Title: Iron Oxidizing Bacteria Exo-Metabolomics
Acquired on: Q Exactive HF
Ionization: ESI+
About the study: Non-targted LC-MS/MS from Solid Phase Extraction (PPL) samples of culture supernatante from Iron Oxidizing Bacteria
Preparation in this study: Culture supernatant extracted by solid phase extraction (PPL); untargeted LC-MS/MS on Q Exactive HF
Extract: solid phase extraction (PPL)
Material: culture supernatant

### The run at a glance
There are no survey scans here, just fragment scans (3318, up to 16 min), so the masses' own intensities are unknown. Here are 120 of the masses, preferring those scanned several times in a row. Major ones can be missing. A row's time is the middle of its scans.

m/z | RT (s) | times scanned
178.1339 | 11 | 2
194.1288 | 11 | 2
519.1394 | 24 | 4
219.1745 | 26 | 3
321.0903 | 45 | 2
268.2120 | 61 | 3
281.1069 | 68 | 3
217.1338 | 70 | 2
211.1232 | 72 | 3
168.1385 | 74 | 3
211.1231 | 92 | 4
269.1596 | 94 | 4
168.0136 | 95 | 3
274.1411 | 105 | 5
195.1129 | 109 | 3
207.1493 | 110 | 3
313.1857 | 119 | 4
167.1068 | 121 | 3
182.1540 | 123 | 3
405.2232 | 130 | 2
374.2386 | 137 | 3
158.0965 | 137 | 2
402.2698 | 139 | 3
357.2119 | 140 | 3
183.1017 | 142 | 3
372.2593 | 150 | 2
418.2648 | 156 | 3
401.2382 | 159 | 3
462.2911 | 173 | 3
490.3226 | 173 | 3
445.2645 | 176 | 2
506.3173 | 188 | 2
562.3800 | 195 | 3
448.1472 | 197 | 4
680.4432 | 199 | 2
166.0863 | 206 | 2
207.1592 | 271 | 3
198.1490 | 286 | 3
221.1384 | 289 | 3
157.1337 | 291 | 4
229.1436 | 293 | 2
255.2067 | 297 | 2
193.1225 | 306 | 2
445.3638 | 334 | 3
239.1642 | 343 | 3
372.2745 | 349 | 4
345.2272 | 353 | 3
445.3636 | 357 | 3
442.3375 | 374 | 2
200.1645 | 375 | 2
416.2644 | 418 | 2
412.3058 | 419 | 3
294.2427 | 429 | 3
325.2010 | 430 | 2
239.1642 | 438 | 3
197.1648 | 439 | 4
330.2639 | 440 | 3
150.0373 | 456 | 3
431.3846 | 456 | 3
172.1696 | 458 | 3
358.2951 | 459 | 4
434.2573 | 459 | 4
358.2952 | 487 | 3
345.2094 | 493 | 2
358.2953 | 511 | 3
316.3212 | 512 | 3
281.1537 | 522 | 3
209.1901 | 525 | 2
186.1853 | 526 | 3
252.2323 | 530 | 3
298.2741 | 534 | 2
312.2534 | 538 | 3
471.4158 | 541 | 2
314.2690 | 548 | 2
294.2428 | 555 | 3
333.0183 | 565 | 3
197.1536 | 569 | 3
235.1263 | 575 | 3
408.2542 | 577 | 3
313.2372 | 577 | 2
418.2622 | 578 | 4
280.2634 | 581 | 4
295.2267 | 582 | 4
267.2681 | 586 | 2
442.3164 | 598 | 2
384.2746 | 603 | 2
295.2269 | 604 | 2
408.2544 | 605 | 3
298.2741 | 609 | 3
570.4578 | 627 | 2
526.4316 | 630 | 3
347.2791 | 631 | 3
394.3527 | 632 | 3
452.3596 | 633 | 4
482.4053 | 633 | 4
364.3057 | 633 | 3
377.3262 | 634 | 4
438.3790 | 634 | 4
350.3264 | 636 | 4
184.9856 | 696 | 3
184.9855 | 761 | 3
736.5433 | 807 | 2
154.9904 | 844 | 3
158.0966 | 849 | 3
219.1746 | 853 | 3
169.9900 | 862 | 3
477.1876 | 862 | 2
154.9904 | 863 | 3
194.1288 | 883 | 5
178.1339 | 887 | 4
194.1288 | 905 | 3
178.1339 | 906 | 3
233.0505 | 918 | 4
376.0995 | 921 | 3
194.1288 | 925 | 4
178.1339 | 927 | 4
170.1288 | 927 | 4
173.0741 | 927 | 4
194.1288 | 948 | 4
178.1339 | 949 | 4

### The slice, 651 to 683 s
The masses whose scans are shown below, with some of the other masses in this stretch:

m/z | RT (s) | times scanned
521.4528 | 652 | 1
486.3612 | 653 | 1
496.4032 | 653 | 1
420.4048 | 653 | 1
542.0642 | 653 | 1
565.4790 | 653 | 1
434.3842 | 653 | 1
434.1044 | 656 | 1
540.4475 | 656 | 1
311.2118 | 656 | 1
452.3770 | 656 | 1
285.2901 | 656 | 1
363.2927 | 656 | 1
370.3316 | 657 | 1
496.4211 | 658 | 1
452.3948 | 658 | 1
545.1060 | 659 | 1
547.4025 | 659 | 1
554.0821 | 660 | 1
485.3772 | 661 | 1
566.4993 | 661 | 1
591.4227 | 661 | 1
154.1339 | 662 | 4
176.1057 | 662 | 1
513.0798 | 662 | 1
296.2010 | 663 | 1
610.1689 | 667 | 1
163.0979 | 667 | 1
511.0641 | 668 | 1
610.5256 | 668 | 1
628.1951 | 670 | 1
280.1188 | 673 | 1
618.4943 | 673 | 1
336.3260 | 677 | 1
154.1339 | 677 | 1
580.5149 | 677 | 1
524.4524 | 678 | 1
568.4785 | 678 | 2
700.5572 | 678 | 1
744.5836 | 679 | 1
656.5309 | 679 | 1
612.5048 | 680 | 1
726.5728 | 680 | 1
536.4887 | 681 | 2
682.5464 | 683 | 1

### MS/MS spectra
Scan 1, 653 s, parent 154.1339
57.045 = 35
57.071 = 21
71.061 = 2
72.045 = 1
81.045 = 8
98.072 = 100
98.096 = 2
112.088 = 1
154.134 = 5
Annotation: C8H16N3+; most likely C8H15N3 as [M+H]+. No structure assigned.
Peak formulas, by exact mass:
57.045: C2H5N2+ (loss of C6H11N)
57.071: C4H9+ (loss of C4H7N3)
81.045: C4H5N2+ (loss of C4H11N)
98.072: C4H8N3+ (loss of C4H8)
154.134: C8H16N3+ precursor

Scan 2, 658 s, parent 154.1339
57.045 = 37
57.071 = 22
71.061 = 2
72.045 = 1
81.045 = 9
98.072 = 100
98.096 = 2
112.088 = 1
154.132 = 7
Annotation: C8H16N3+; most likely C8H15N3 as [M+H]+. No structure assigned.
Peak formulas, by exact mass:
57.045: C2H5N2+ (loss of C6H11N)
57.071: C4H9+ (loss of C4H7N3)
81.045: C4H5N2+ (loss of C4H11N)
98.072: C4H8N3+ (loss of C4H8)

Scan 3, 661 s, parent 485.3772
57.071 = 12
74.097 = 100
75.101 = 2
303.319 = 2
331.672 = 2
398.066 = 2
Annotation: Formula candidates: C27H53N2O3S+, score 0.73. The first would be C27H52N2O3S as [M+H]+. If C27H53N2O3S+: assigned product ions: 74.097 C4H12N+, 57.071 C4H9+.

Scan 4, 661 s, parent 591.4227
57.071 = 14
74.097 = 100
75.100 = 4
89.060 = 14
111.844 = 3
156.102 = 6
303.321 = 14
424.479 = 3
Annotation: Formula candidates: C30H59N2O9+, score 0.08. Small ions: 156.102 C8H14NO2+, 89.060 C4H9O2+, 74.097 C4H12N+, 57.071 C4H9+.

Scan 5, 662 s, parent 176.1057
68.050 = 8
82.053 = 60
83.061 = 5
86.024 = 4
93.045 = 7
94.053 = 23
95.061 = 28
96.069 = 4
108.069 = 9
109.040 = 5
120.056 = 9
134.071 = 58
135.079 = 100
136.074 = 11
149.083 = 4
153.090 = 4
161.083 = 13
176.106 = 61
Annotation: Small ions: 161.083 C8H9N4+, 134.071 C7H8N3+, 120.056 C6H6N3+, 68.050 C4H6N+.

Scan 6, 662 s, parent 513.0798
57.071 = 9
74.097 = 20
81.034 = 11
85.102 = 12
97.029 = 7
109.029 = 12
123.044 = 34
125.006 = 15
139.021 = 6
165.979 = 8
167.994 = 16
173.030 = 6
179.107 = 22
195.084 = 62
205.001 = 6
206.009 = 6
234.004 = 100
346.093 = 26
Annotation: Small ions: 123.044 C7H7O2+, 109.029 C6H5O2+, 97.029 C5H5O2+, 85.102 C6H13+, 81.034 C5H5O+, 74.097 C4H12N+.

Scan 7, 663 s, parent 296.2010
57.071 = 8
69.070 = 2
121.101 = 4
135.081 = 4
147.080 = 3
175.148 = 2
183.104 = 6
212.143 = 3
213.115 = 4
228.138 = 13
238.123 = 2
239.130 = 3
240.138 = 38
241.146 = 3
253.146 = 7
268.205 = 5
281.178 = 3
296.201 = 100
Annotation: Ion formula C20H26NO+; adduct and structure open.
Peak formulas, by exact mass:
57.071: C4H9+
69.070: C5H9+
121.101: C9H13+
135.081: C9H11O+
147.080: C10H11O+
175.148: C13H19+
183.104: C13H13N+•
212.143: C15H18N+ (loss of C5H8O)
228.138: C15H18NO+ (loss of C5H8)
238.123: C16H16NO+ (loss of C4H10)
240.138: C16H18NO+ (loss of C4H8)
253.146: C17H19NO+•
296.201: C20H26NO+ precursor

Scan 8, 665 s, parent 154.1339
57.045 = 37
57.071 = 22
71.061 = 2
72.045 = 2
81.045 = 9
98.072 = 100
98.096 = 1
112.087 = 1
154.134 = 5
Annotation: C8H16N3+; most likely C8H15N3 as [M+H]+. No structure assigned.
Peak formulas, by exact mass:
57.045: C2H5N2+ (loss of C6H11N)
57.071: C4H9+ (loss of C4H7N3)
81.045: C4H5N2+ (loss of C4H11N)
98.072: C4H8N3+ (loss of C4H8)
154.134: C8H16N3+ precursor

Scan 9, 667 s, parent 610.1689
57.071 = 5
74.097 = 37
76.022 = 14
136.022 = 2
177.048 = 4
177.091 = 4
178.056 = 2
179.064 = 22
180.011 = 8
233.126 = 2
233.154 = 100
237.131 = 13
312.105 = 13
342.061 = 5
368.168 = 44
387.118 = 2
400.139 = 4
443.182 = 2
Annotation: Formula C28H25F2N7O5S ([M+H]+), rings plus double bonds: 19. No structure assigned.
Peak formulas, by exact mass:
57.071: C4H9+
74.097: C4H12N+
76.022: C2H6NS+

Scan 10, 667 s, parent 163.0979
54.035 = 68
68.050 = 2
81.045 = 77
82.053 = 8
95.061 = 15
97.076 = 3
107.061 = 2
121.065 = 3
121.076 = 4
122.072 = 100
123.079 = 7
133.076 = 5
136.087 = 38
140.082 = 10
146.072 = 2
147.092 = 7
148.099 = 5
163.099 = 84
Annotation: Ion formula C8H11N4+; adduct and structure open.
Peak formulas, by exact mass:
54.035: C3H4N+
81.045: C4H5N2+ (loss of C4H6N2)
95.061: C5H7N2+ (loss of C3H4N2)
122.072: C6H8N3+ (loss of C2H3N)
136.087: C7H10N3+ (loss of HCN)
163.099: C8H11N4+ precursor

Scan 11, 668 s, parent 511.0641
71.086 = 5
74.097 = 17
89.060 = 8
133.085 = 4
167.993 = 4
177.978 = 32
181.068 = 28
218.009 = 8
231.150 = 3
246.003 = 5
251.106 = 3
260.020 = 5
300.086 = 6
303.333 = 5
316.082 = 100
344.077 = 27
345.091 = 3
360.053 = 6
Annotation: Small ions: 89.060 C4H9O2+, 74.097 C4H12N+, 71.086 C5H11+.

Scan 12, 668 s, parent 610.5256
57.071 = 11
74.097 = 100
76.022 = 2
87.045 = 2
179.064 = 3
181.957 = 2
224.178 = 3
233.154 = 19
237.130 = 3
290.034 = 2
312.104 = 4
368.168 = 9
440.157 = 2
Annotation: Small ions: 74.097 C4H12N+, 57.071 C4H9+.

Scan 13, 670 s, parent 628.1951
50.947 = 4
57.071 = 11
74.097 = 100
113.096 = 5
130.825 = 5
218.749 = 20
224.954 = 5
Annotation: Small ions: 74.097 C4H12N+, 57.071 C4H9+.

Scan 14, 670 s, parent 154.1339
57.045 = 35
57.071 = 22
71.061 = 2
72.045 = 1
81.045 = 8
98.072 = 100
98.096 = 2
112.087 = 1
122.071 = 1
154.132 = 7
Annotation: C8H16N3+; most likely C8H15N3 as [M+H]+. No structure assigned.
Peak formulas, by exact mass:
57.045: C2H5N2+ (loss of C6H11N)
57.071: C4H9+ (loss of C4H7N3)
81.045: C4H5N2+ (loss of C4H11N)
98.072: C4H8N3+ (loss of C4H8)

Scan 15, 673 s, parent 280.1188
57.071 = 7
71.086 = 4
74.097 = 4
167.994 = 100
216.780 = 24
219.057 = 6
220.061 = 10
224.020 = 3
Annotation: Formula candidates: C14H18NO5+, score 0.35. Small ions: 57.071 C4H9+.

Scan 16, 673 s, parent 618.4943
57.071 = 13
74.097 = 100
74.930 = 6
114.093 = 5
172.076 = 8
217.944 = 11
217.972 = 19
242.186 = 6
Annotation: Formula candidates: C34H68NO8+, score 0.51. If C34H68NO8+: assigned product ions: 172.076 C11H10NO+, 114.093 C6H12NO+, 74.097 C4H12N+, 57.071 C4H9+.

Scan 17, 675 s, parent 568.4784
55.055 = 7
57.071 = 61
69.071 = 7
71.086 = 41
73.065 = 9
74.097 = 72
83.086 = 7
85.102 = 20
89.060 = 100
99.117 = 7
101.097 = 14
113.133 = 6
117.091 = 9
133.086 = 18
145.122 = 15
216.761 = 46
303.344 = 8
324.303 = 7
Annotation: Ion formula C30H66NO8+; adduct and structure open. Class: Organooxygen compounds.
Peak formulas, by exact mass:
55.055: C4H7+
57.071: C4H9+
69.071: C5H9+
71.086: C5H11+
73.065: C4H9O+
83.086: C6H11+
85.102: C6H13+
99.117: C7H15+
101.097: C6H13O+
113.133: C8H17+
117.091: C6H13O2+
145.122: C8H17O2+

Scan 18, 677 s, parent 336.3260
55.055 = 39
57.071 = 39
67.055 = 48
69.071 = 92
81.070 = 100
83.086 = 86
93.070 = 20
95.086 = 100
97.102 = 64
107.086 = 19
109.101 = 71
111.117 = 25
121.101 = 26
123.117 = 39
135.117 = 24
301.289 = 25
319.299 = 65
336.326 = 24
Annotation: Tentatively the lipid FA 22:2 amide (C22H41NO, [M+H]+).
Peak formulas, by exact mass:
55.055: C4H7+
57.071: C4H9+
67.055: C5H7+
69.071: C5H9+
81.070: C6H9+
83.086: C6H11+
93.070: C7H9+
95.086: C7H11+
97.102: C7H13+
107.086: C8H11+
109.101: C8H13+
111.117: C8H15+
121.101: C9H13+
123.117: C9H15+
135.117: C10H15+
336.326: C22H42NO+ precursor

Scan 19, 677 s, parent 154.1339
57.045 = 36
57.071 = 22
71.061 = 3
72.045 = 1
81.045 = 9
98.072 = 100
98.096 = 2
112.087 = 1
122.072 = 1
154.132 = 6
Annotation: C8H16N3+; most likely C8H15N3 as [M+H]+. No structure assigned.
Peak formulas, by exact mass:
57.045: C2H5N2+ (loss of C6H11N)
57.071: C4H9+ (loss of C4H7N3)
81.045: C4H5N2+ (loss of C4H11N)
98.072: C4H8N3+ (loss of C4H8)

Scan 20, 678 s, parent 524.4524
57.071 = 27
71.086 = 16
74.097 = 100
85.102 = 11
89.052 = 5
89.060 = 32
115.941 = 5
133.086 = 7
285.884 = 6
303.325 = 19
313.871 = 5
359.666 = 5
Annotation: Ion formula C28H62NO7+; adduct and structure open. Class: Organooxygen compounds. This scan alone may not settle the call.
Peak formulas, by exact mass:
57.071: C4H9+
71.086: C5H11+
85.102: C6H13+

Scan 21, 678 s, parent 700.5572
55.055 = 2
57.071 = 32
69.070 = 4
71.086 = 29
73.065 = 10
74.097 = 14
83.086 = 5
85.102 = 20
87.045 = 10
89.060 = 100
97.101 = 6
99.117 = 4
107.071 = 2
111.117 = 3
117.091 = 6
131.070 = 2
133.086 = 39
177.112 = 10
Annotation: Tentatively CCCCCCCCCCCCCCCCOCCOCCOCCOCCOCCOCCOCCOCCOCCOCCO or a related isomer (C36H74O11, [M+NH4]+). Class: Organooxygen compounds.
Peak formulas, by exact mass:
57.071: C4H9+
71.086: C5H11+
73.065: C4H9O+
83.086: C6H11+
85.102: C6H13+
87.045: C4H7O2+
89.060: C4H9O2+
97.101: C7H13+
117.091: C6H13O2+
133.086: C6H13O3+
177.112: C8H17O4+

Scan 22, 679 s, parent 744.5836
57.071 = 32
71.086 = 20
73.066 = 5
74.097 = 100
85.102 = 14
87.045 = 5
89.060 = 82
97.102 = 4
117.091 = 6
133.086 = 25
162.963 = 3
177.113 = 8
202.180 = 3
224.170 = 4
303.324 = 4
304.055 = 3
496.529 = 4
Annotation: Ion formula C38H82NO12+; adduct and structure open. Class: Organooxygen compounds.
Peak formulas, by exact mass:
57.071: C4H9+
71.086: C5H11+
73.066: C4H9O+
85.102: C6H13+
87.045: C4H7O2+
89.060: C4H9O2+
97.102: C7H13+
117.091: C6H13O2+
133.086: C6H13O3+
177.113: C8H17O4+

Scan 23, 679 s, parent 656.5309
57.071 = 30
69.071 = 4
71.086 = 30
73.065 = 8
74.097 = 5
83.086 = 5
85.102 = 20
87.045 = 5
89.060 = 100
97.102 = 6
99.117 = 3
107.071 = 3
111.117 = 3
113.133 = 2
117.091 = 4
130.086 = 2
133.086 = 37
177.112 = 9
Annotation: [M+NH4]+ of C34H70O10; probably CCCCCCCCCCCCCCCCOCCOCCOCCOCCOCCOCCOCCOCCOCCO or a near isomer. Class: Organooxygen compounds.
Peak formulas, by exact mass:
57.071: C4H9+
69.071: C5H9+
71.086: C5H11+
73.065: C4H9O+
83.086: C6H11+
85.102: C6H13+
87.045: C4H7O2+
97.102: C7H13+
117.091: C6H13O2+

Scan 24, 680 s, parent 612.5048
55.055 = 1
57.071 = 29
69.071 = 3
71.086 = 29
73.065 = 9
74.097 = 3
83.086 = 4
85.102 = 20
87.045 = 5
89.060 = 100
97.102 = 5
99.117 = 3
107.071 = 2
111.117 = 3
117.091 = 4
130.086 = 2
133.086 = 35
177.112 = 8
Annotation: Tentatively CCCCCCCCCCCCOCCOCCOCCOCCOCCOCCOCCOCCOCCCC or a related isomer (C32H66O9, [M+NH4]+). Class: Organooxygen compounds.
Peak formulas, by exact mass:
57.071: C4H9+
71.086: C5H11+
73.065: C4H9O+
83.086: C6H11+
85.102: C6H13+
87.045: C4H7O2+
97.102: C7H13+
117.091: C6H13O2+

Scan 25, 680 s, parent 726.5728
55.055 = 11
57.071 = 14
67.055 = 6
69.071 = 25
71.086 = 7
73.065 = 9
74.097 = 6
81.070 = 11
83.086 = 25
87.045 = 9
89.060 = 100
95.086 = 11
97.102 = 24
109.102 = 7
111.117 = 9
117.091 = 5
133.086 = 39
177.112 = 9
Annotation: Tentatively CCCCCCCCC=CCCCCCCCCOCCOCCOCCOCCOCCOCCOCCOCCOCCOCCO or a related isomer (C38H76O11, [M+NH4]+). Class: Organooxygen compounds.
Peak formulas, by exact mass:
55.055: C4H7+
57.071: C4H9+
67.055: C5H7+
69.071: C5H9+
71.086: C5H11+
73.065: C4H9O+
81.070: C6H9+
83.086: C6H11+
87.045: C4H7O2+
95.086: C7H11+
97.102: C7H13+
109.102: C8H13+
111.117: C8H15+
117.091: C6H13O2+

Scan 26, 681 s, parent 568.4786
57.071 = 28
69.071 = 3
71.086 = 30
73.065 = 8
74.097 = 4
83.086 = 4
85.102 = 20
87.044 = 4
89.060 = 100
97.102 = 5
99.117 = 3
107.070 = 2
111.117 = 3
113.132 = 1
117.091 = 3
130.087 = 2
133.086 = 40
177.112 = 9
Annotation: Tentatively CCCCCCCCCCCCCCCCOCCOCCOCCOCCOCCOCCOCCO or a related isomer (C30H62O8, [M+NH4]+). Class: Organooxygen compounds.
Peak formulas, by exact mass:
57.071: C4H9+
71.086: C5H11+
73.065: C4H9O+
83.086: C6H11+
85.102: C6H13+
87.044: C4H7O2+
97.102: C7H13+

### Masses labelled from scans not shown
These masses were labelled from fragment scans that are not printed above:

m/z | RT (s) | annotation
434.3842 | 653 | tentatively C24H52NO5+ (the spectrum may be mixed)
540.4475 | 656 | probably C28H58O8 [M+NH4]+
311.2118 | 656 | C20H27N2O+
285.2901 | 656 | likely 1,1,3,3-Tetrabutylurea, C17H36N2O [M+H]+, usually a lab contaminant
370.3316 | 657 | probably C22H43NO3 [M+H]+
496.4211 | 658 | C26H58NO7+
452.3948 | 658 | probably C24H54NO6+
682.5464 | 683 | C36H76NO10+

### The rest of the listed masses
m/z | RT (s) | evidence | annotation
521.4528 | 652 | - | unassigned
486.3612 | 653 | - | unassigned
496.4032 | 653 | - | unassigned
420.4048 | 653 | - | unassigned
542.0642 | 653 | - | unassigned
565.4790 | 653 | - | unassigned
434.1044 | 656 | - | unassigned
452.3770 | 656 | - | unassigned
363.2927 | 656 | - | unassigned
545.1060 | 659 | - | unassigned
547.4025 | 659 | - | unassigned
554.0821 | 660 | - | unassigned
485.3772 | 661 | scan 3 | unassigned
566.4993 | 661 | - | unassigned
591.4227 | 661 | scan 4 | unassigned
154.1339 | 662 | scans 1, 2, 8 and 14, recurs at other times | probably C8H15N3 [M+H]+ (perhaps background, or a peak's tail)
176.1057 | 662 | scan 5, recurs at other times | unassigned (perhaps background, or a peak's tail)
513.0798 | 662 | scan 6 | unassigned
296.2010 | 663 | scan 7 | C20H26NO+
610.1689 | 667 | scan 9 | probably C28H25F2N7O5S [M+H]+
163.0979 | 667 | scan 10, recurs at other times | C8H11N4+ (perhaps background, or a peak's tail)
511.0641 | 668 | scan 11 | unassigned
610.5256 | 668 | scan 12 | unassigned
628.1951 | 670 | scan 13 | unassigned
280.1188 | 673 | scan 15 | unassigned
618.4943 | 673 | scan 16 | unassigned
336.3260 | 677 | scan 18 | tentatively FA 22:2 amide, C22H41NO [M+H]+, usually a lab contaminant
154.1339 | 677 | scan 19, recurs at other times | probably C8H15N3 [M+H]+ (perhaps background, or a peak's tail)
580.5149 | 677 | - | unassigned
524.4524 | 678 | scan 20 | probably C28H62NO7+
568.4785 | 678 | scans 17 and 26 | tentatively CCCCCCCCCCCCCCCCOCCOCCOCCOCCOCCOCCOCCO or an isomer, C30H62O8 [M+NH4]+, usually a lab contaminant
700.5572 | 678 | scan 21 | tentatively CCCCCCCCCCCCCCCCOCCOCCOCCOCCOCCOCCOCCOCCOCCOCCO or an isomer, C36H74O11 [M+NH4]+, usually a lab contaminant
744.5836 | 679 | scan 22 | C38H82NO12+
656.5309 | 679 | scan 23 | likely CCCCCCCCCCCCCCCCOCCOCCOCCOCCOCCOCCOCCOCCOCCO or an isomer, C34H70O10 [M+NH4]+, usually a lab contaminant
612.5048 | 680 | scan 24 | tentatively CCCCCCCCCCCCOCCOCCOCCOCCOCCOCCOCCOCCOCCCC or an isomer, C32H66O9 [M+NH4]+, usually a lab contaminant
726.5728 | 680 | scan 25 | tentatively CCCCCCCCC=CCCCCCCCCOCCOCCOCCOCCOCCOCCOCCOCCOCCOCCO or an isomer, C38H76O11 [M+NH4]+, usually a lab contaminant
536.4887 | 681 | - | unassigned